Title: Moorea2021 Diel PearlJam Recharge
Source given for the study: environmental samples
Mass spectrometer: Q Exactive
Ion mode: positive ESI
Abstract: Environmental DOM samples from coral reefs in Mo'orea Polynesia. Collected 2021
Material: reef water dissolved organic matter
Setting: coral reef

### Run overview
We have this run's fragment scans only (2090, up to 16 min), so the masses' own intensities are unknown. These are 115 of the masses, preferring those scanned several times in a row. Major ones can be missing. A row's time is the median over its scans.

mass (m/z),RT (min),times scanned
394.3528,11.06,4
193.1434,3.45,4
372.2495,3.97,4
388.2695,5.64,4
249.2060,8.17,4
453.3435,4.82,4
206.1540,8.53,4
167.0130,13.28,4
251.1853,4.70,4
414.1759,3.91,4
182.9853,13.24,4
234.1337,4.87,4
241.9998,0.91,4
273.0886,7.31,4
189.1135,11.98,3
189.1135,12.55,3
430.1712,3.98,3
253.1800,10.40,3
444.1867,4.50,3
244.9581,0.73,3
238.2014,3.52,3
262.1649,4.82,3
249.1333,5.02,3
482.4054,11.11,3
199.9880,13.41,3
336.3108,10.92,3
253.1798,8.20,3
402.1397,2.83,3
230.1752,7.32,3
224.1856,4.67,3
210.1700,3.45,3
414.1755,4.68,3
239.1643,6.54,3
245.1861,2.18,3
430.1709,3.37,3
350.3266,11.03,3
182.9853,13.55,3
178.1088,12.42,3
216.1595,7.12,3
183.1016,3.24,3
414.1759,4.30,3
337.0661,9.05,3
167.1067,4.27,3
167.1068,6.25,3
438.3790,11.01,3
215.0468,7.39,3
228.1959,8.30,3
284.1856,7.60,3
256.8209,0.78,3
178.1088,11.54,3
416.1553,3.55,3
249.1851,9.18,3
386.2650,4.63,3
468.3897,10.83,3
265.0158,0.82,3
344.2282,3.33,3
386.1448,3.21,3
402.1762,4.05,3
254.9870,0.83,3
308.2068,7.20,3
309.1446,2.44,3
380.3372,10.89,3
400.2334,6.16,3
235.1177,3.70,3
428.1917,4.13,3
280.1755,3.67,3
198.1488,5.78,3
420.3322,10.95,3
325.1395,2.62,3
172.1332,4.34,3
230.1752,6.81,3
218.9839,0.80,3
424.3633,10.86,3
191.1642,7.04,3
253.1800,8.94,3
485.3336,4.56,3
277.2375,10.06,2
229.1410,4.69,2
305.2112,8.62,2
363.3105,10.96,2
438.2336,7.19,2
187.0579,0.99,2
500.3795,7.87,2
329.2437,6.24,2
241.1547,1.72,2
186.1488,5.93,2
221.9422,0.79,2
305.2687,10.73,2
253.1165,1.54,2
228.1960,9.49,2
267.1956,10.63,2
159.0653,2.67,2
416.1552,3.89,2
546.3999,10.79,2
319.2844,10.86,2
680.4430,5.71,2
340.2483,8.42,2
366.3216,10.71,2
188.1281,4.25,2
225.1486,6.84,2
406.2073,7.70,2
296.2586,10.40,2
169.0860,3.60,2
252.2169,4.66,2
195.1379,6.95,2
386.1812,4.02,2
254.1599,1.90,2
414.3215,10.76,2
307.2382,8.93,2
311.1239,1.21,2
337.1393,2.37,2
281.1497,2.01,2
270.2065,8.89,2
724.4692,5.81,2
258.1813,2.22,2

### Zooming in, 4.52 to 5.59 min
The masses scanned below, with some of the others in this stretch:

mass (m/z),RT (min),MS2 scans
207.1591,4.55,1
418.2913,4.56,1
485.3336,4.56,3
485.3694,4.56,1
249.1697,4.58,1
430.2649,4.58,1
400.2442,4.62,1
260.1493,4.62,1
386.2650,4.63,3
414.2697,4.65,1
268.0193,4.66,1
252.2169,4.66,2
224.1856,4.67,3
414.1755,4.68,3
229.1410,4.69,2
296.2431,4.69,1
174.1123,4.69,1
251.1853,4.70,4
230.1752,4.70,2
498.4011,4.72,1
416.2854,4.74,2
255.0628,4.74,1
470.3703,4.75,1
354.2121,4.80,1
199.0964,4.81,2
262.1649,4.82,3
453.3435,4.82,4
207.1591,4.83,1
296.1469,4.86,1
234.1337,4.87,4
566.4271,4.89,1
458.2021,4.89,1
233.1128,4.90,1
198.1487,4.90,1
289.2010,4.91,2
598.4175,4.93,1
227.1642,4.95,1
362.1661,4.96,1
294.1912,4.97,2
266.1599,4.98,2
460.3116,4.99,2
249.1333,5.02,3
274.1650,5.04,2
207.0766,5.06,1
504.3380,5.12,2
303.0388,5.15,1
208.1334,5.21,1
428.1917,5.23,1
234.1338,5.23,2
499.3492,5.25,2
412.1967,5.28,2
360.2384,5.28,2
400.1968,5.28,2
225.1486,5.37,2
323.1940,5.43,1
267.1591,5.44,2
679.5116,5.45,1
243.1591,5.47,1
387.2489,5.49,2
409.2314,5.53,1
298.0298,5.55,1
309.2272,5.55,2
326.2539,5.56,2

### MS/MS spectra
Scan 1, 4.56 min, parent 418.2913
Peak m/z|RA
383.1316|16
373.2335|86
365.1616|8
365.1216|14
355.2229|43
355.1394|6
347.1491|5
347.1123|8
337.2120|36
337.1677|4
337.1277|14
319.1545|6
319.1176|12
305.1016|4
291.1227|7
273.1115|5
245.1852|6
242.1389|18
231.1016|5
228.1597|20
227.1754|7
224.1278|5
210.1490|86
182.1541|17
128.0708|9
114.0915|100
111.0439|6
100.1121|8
Precursor loses C2H7N to 373.2335. By mass alone: 128.0708 C6H10NO2+, 114.0915 C6H12NO+, 111.0439 C6H7O2+, 100.1121 C6H14N+. Candidate ion formulas, none certain: C20H40N3O6+ 0.41. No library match.

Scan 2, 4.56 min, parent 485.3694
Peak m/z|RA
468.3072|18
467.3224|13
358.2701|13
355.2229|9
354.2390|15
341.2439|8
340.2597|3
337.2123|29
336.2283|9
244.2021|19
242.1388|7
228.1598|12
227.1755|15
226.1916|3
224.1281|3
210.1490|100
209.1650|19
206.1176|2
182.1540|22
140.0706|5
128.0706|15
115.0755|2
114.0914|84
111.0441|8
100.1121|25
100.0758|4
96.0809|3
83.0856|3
Ion C25H49N4O5+, likely [M+H]+ of C25H48N4O5; structure open. Class: Carboxylic acids and derivatives. A better scan would help confirm this.
Annotated peaks: 100.1121: C6H14N+ | 111.0441: C6H7O2+ | 114.0914: C6H12NO+ | 128.0706: C6H10NO2+ | 140.0706: C7H10NO2+ | 182.1540: C11H20NO+ | 209.1650: C12H21N2O+ | 210.1490: C12H20NO2+ | 227.1755: C12H23N2O2+ | 228.1598: C12H22NO3+ | 242.1388: C12H20NO4+ | 244.2021: C12H26N3O2+ | 341.2439: C18H33N2O4+ | 354.2390: C18H32N3O4+ | 355.2229: C18H31N2O5+ | 358.2701: C18H36N3O4+

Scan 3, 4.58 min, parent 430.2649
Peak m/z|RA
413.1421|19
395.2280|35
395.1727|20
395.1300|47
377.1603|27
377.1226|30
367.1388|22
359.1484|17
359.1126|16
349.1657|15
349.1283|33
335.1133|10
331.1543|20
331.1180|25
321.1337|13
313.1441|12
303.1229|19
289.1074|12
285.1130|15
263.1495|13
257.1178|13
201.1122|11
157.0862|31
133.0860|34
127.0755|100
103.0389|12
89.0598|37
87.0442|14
Ion formula C18H40NO10+; adduct and structure open. A better scan would help confirm this. Some main peaks are unassigned, so the spectrum may be mixed.

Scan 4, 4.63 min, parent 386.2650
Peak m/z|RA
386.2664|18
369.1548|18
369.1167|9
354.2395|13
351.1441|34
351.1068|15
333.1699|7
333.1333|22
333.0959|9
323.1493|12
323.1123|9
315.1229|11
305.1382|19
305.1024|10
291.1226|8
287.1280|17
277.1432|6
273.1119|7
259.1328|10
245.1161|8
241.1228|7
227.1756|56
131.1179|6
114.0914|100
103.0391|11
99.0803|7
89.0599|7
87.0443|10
Ion C19H36N3O5+, likely [M+H]+ of C19H35N3O5; structure open.
Annotated peaks: 87.0443: C4H7O2+ | 99.0803: C6H11O+ | 103.0391: C4H7O3+ | 114.0914: C6H12NO+ | 131.1179: C6H15N2O+ | 227.1756: C12H23N2O2+ | 354.2395: C18H32N3O4+ loss of CH4O | 386.2664: C19H36N3O5+ precursor

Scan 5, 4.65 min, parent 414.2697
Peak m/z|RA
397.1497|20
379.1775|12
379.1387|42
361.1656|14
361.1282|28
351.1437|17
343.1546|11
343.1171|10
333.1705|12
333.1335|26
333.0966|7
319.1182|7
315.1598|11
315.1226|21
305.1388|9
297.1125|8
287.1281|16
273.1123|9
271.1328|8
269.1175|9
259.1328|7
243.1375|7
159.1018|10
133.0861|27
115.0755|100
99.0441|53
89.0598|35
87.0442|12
Ion C18H40NO9+, likely [M+NH4]+ of C18H36O9; structure open.

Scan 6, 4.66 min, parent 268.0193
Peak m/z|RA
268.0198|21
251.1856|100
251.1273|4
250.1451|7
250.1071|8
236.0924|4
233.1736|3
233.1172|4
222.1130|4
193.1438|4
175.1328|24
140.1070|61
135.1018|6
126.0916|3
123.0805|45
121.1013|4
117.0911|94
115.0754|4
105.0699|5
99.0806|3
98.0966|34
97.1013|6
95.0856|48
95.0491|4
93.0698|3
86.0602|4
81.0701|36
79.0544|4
No formula scored well. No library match.

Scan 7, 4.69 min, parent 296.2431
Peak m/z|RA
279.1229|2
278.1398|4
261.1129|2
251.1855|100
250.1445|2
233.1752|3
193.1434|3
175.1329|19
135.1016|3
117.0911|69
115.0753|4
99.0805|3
Tentatively CCOCC(C)OCC(C)OCC(C)OCC(C)O (C14H30O5, [M+NH4]+).
Possible structures for C14H30O5 [M+NH4]+ (probability): CCOCC(C)OCC(C)OCC(C)OCC(C)O, p=62% | 2-[2-[2-(2-ethoxypropoxy)propoxy]propoxy]propan-1-ol, CCOC(C)COC(C)COC(C)COC(C)CO, p=6% | other, p=32%
Annotated peaks: 115.0753: C6H11O2+ | 117.0911: C6H13O2+ | 251.1855: C12H27O5+ loss of C2H7N

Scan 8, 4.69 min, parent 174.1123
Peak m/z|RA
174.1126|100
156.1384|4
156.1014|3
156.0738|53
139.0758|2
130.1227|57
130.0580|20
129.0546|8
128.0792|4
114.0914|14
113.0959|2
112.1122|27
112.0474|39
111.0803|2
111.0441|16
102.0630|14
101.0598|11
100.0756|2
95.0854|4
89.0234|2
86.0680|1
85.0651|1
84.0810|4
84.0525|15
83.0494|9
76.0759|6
Ion formula C8H16NO3+; adduct and structure open. A better scan would help confirm this.
Annotated peaks: 76.0759: C3H10NO+ loss of C5H6O2 | 83.0494: C5H7O+ loss of C3H9NO2 | 84.0810: C5H10N+ loss of C3H6O3 | 95.0854: C7H11+ loss of CH5NO3 | 101.0598: C5H9O2+ loss of C3H7NO | 111.0441: C6H7O2+ | 112.1122: C7H14N+ loss of CH2O3 | 114.0914: C6H12NO+ loss of C2H4O2 | 129.0546: C6H9O3+ loss of C2H7N | 130.1227: C7H16NO+ loss of CO2 | 156.1014: C8H14NO2+ loss of H2O | 174.1126: C8H16NO3+ precursor

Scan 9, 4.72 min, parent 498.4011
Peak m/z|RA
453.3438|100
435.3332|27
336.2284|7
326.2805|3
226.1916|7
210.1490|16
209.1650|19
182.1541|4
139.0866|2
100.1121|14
Best ion formula, uncertain: C25H56NO8+. This spectrum alone may not be enough to confirm it.
Possible structures for C25H52O8 [M+NH4]+ (probability): CCCCCCCCCCCOCCOCCOCCOCCOCCOCCOCCO, p=35% | other, p=65%
Annotated peaks: 182.1541: C11H20NO+ | 210.1490: C12H20NO2+ | 435.3332: C23H47O7+ | 453.3438: C23H49O8+ loss of C2H7N

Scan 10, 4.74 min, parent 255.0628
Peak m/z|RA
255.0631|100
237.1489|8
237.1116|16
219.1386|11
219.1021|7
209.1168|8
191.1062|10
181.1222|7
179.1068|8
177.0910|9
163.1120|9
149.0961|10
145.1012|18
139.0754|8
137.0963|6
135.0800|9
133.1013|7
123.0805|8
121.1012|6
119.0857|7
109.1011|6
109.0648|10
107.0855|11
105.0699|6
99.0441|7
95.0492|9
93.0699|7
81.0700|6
By mass alone: 119.0857 C9H11+, 109.0648 C7H9O+, 105.0699 C8H9+, 99.0441 C5H7O2+, 95.0492 C6H7O+, 93.0699 C7H9+, 81.0700 C6H9+. No formula scored well. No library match.

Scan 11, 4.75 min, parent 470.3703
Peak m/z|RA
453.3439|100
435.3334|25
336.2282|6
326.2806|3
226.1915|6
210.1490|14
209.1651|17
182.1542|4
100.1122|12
Tentatively O=C1CCCCC(=O)NCCCCCCNC(=O)CCCCC(=O)NCCCCCCN1 (C24H44N4O4, [M+NH4]+).
Possible structures for C24H44N4O4 [M+NH4]+ (probability): O=C1CCCCC(=O)NCCCCCCNC(=O)CCCCC(=O)NCCCCCCN1, p=68% | other, p=32%
Annotated peaks: 100.1122: C6H14N+ | 209.1651: C12H21N2O+ | 210.1490: C12H20NO2+ | 226.1915: C12H24N3O+ | 435.3334: C24H43N4O3+ loss of H2O + NH3 | 453.3439: C24H45N4O4+ loss of NH3

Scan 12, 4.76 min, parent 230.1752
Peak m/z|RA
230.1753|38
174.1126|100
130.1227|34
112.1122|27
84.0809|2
[M+H]+ of C12H23NO3, probably Icaridin, CCC(C)OC(=O)N1CCCCC1CCO.
Possible structures for C12H23NO3 [M+H]+ (probability): Icaridin, CCC(C)OC(=O)N1CCCCC1CCO, p=81% | other, p=19%
Annotated peaks: 112.1122: C7H14N+ | 130.1227: C7H16NO+ from *N1CCCCC1CCO | 174.1126: C8H16NO3+ from *OC(=O)N1CCCCC1CCO | 230.1753: C12H24NO3+ precursor

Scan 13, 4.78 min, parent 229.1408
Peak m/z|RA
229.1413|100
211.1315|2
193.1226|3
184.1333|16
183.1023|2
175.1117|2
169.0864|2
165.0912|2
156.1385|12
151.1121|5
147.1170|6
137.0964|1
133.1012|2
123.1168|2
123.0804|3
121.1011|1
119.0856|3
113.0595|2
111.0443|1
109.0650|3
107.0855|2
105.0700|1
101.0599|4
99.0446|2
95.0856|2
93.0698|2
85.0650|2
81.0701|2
Ion formula C10H22NaO4+; adduct and structure open. This ion alone may not settle the call.

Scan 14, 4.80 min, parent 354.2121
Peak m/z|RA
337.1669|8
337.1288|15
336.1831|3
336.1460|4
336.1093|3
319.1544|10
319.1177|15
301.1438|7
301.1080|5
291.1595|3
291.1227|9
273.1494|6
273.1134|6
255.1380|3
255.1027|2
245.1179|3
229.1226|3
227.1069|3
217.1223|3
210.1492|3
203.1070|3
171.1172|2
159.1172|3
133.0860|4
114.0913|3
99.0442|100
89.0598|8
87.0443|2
Tentatively C=CC(=O)OCCOCCOCCOCCOCCOCCO or a related isomer (C15H28O8, [M+NH4]+).
Possible structures for C15H28O8 [M+NH4]+ (probability): C=CC(=O)OCCOCCOCCOCCOCCOCCO, p=23% | other, p=77%
Annotated peaks: 89.0598: C4H9O2+ | 99.0442: C5H7O2+

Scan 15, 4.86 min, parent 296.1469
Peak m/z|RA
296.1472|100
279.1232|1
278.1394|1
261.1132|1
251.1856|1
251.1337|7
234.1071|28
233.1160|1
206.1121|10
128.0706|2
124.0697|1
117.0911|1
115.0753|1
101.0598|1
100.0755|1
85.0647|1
Ion formula C13H23NNaO5+; adduct and structure open. This ion alone may not settle the call.

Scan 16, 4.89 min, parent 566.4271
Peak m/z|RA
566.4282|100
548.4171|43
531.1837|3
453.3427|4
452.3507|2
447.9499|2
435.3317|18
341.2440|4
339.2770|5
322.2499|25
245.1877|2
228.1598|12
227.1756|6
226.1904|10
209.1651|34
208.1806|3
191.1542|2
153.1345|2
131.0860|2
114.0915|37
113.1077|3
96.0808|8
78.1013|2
Tentatively O=C1CCCCCNC(=O)CCCCCNC(=O)CCCCCNC(=O)CCCCCNC(=O)CCCCCN1 (C30H55N5O5, [M+H]+).
Possible structures for C30H55N5O5 [M+H]+ (probability): O=C1CCCCCNC(=O)CCCCCNC(=O)CCCCCNC(=O)CCCCCNC(=O)CCCCCN1, p=58% | other, p=42%
Annotated peaks: 96.0808: C6H10N+ | 113.1077: C6H13N2+ | 114.0915: C6H12NO+ | 131.0860: C10H11+ | 191.1542: C12H19N2+ | 208.1806: C12H22N3+ | 209.1651: C12H21N2O+ | 227.1756: C12H23N2O2+ | 228.1598: C12H22NO3+ | 322.2499: C18H32N3O2+ | 341.2440: C18H33N2O4+ | 453.3427: C24H45N4O4+ | 548.4171: C30H54N5O4+ loss of H2O | 566.4282: C30H56N5O5+ precursor

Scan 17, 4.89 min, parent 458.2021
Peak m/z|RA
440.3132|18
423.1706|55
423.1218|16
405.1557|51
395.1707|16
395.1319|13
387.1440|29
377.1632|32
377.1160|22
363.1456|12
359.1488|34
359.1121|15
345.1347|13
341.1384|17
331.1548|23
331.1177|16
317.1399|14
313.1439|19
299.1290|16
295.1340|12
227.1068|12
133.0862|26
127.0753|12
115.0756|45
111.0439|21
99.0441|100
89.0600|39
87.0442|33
Ion C21H32NO10+, likely [M+NH4]+ of C21H28O10; structure open.
Annotated peaks: 87.0442: C4H7O2+ | 89.0600: C4H9O2+ | 99.0441: C5H7O2+ | 111.0439: C6H7O2+ | 115.0756: C6H11O2+ | 127.0753: C7H11O2+ | 133.0862: C6H13O3+ | 227.1068: C15H15O2+ | 295.1340: C19H19O3+ | 299.1290: C18H19O4+ | 313.1439: C19H21O4+ | 331.1177: C18H19O6+ | 331.1548: C19H23O5+ | 341.1384: C20H21O5+ | 359.1121: C19H19O7+ | 359.1488: C20H23O6+ | 387.1440: C21H23O7+ | 395.1707: C20H27O8+ loss of CH5NO2 | 405.1557: C21H25O8+ loss of 2 H2O + NH3

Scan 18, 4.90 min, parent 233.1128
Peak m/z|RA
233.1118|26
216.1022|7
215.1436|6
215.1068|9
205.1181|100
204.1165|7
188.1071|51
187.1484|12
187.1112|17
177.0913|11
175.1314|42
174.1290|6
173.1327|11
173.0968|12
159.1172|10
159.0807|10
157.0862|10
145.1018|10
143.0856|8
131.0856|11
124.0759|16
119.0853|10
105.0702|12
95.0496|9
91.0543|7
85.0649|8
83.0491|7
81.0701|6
Precursor loses CO to 205.1181. By mass alone: 173.1327 C13H17+, 159.1172 C12H15+, 157.0862 C8H13O3+, 145.1018 C11H13+, 124.0759 C7H10NO+, 119.0853 C9H11+, 105.0702 C8H9+, 95.0496 C6H7O+, 85.0649 C5H9O+, 83.0491 C5H7O+, 81.0701 C6H9+. No formula scored well. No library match.

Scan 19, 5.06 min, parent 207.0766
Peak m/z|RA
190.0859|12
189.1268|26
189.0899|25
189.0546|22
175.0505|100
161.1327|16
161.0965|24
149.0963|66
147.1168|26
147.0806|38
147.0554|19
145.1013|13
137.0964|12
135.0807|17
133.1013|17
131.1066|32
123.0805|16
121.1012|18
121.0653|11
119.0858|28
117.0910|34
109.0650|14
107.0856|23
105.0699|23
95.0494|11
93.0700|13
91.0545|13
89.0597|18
Ion formula C10H11N2O3+; adduct and structure open.

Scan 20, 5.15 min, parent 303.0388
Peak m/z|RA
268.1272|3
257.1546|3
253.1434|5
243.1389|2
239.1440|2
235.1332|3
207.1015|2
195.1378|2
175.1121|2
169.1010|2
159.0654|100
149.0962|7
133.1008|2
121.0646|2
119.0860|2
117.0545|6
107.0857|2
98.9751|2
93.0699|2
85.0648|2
By mass alone: 159.0654 C7H11O4+, 117.0545 C5H9O3+. No formula scored well. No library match.

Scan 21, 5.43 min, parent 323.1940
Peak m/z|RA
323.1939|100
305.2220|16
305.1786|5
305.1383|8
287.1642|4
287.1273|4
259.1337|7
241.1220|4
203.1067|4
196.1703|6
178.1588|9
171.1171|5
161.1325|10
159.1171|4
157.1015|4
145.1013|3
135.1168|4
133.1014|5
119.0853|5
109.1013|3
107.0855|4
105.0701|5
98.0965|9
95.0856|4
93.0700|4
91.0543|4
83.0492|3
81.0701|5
Ion C15H28N2NaO4+, likely [M+Na]+ of C15H28N2O4; structure open. This ion alone may not settle the call.
Annotated peaks: 81.0701: C6H9+ | 83.0492: C5H7O+ | 91.0543: C7H7+ | 93.0700: C7H9+ | 95.0856: C7H11+ | 98.0965: C6H12N+ | 105.0701: C8H9+ | 107.0855: C8H11+ | 109.1013: C8H13+ | 119.0853: C9H11+ | 133.1014: C10H13+ | 135.1168: C10H15+ | 145.1013: C11H13+ | 157.1015: C12H13+ | 159.1171: C12H15+ | 161.1325: C12H17+ | 171.1171: C13H15+ | 178.1588: C12H20N+ | 196.1703: C12H22NO+ | 203.1067: C13H15O2+ | 323.1939: C15H28N2NaO4+ precursor

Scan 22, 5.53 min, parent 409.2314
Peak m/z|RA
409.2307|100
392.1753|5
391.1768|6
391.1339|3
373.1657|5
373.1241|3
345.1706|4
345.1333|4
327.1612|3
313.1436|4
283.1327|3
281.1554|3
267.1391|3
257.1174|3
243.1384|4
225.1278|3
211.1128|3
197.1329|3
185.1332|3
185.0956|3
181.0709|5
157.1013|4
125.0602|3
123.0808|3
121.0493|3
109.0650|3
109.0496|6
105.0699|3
Ion C19H34N2NaO6+, likely [M+Na]+ of C19H34N2O6; structure open. This ion alone may not settle the call.
Annotated peaks: 105.0699: C8H9+ | 109.0496: C3H9O4+ | 109.0650: C7H9O+ | 121.0493: C4H9O4+ | 123.0808: C8H11O+ | 125.0602: C7H9O2+ | 157.1013: C12H13+ | 181.0709: C6H13O6+ | 185.0956: C13H13O+ | 185.1332: C14H17+ | 197.1329: C15H17+ | 211.1128: C15H15O+ | 225.1278: C16H17O+ | 243.1384: C16H19O2+ | 257.1174: C16H17O3+ | 267.1391: C18H19O2+ | 409.2307: C19H34N2NaO6+ precursor

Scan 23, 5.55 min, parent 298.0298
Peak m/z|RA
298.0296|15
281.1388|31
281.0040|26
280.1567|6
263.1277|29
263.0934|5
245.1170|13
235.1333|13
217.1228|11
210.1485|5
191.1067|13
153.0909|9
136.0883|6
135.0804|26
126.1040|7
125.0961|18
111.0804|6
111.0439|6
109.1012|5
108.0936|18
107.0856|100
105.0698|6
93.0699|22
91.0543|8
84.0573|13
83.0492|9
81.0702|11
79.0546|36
Precursor loses NH3 to 281.0040. By mass alone: 93.0699 C7H9+, 91.0543 C7H7+, 83.0492 C5H7O+, 81.0702 C6H9+, 79.0546 C6H7+. No formula scored well. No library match.

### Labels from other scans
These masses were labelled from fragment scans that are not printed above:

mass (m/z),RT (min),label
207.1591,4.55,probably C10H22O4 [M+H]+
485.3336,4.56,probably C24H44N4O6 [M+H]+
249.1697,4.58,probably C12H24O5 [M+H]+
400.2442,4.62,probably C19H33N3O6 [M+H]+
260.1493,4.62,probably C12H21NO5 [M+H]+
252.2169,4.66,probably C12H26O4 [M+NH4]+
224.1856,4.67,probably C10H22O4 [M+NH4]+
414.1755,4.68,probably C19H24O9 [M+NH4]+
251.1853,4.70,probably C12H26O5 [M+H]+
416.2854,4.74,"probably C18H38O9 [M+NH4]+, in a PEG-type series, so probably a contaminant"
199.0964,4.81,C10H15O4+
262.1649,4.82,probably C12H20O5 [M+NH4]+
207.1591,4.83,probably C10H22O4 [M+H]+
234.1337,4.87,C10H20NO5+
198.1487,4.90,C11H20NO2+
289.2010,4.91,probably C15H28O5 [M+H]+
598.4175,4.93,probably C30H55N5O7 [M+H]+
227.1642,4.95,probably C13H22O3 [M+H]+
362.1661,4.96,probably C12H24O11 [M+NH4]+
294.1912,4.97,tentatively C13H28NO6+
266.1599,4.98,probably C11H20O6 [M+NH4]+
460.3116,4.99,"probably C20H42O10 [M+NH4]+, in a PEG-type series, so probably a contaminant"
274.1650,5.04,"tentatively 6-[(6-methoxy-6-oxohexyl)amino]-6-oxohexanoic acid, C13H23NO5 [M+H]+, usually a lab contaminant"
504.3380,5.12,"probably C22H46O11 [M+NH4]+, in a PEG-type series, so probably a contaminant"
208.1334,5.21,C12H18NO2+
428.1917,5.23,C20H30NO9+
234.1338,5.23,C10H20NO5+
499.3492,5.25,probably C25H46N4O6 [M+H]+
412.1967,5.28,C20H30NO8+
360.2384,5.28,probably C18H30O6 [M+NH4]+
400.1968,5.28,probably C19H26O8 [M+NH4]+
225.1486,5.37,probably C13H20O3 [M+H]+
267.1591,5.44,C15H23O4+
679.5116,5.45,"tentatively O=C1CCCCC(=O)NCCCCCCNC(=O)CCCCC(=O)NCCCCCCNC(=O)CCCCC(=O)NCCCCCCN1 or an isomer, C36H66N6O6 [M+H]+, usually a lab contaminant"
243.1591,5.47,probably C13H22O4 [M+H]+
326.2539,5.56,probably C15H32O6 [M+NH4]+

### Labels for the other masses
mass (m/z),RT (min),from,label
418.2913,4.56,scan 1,not assigned
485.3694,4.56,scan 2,probably C25H48N4O5 [M+H]+
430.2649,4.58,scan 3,probably C18H40NO10+ (the spectrum may be mixed)
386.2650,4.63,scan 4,probably C19H35N3O5 [M+H]+
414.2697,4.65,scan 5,probably C18H36O9 [M+NH4]+
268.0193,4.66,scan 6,not assigned
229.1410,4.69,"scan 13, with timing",probably [M+Na]+ of the molecule that gives 224.1856 (C10H22O4)
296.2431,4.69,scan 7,"tentatively CCOCC(C)OCC(C)OCC(C)OCC(C)O, C14H30O5 [M+NH4]+, usually a lab contaminant"
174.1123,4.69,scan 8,probably C8H16NO3+
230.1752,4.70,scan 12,"likely Icaridin, C12H23NO3 [M+H]+"
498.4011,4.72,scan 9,tentatively C25H56NO8+
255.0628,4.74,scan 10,not assigned
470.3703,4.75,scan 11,"tentatively O=C1CCCCC(=O)NCCCCCCNC(=O)CCCCC(=O)NCCCCCCN1, C24H44N4O4 [M+NH4]+, usually a lab contaminant"
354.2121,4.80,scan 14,"tentatively C=CC(=O)OCCOCCOCCOCCOCCOCCO or an isomer, C15H28O8 [M+NH4]+, usually a lab contaminant"
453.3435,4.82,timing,"probably [M+H]+ of the molecule that gives 470.3703 (tentatively O=C1CCCCC(=O)NCCCCCCNC(=O)CCCCC(=O)NCCCCCCN1), usually a lab contaminant"
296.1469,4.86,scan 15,probably C13H23NNaO5+
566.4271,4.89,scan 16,"tentatively O=C1CCCCCNC(=O)CCCCCNC(=O)CCCCCNC(=O)CCCCCNC(=O)CCCCCN1, C30H55N5O5 [M+H]+, usually a lab contaminant"
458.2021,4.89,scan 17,probably C21H28O10 [M+NH4]+
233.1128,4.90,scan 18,not assigned
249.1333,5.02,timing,probably [M+H]+ of the molecule that gives 266.1599 (C11H20O6)
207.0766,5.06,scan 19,probably C10H11N2O3+
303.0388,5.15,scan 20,not assigned
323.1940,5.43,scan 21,probably C15H28N2O4 [M+Na]+
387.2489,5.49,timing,probably [M+H]+ of the molecule that gives 409.2314 (C19H34N2O6)
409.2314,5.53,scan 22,probably C19H34N2O6 [M+Na]+
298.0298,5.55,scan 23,not assigned
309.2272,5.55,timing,probably [M+H]+ of the molecule that gives 326.2539 (C15H32O6)

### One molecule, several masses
- At 4.67 min, 2 masses probably come from one molecule, C10H22O4: 224.1856 [M+NH4]+ and 229.1410 [M+Na]+.
- At 4.75 min, 2 masses probably come from one molecule, tentatively O=C1CCCCC(=O)NCCCCCCNC(=O)CCCCC(=O)NCCCCCCN1 (C24H44N4O4), usually a lab contaminant: 470.3703 [M+NH4]+ and 453.3435 [M+H]+.
- At 4.98 min, 2 masses probably come from one molecule, C11H20O6: 266.1599 [M+NH4]+ and 249.1333 [M+H]+.
- At 5.53 min, 2 masses probably come from one molecule, C19H34N2O6: 409.2314 [M+Na]+ and 387.2489 [M+H]+.
- At 5.56 min, 2 masses probably come from one molecule, C15H32O6: 326.2539 [M+NH4]+ and 309.2272 [M+H]+.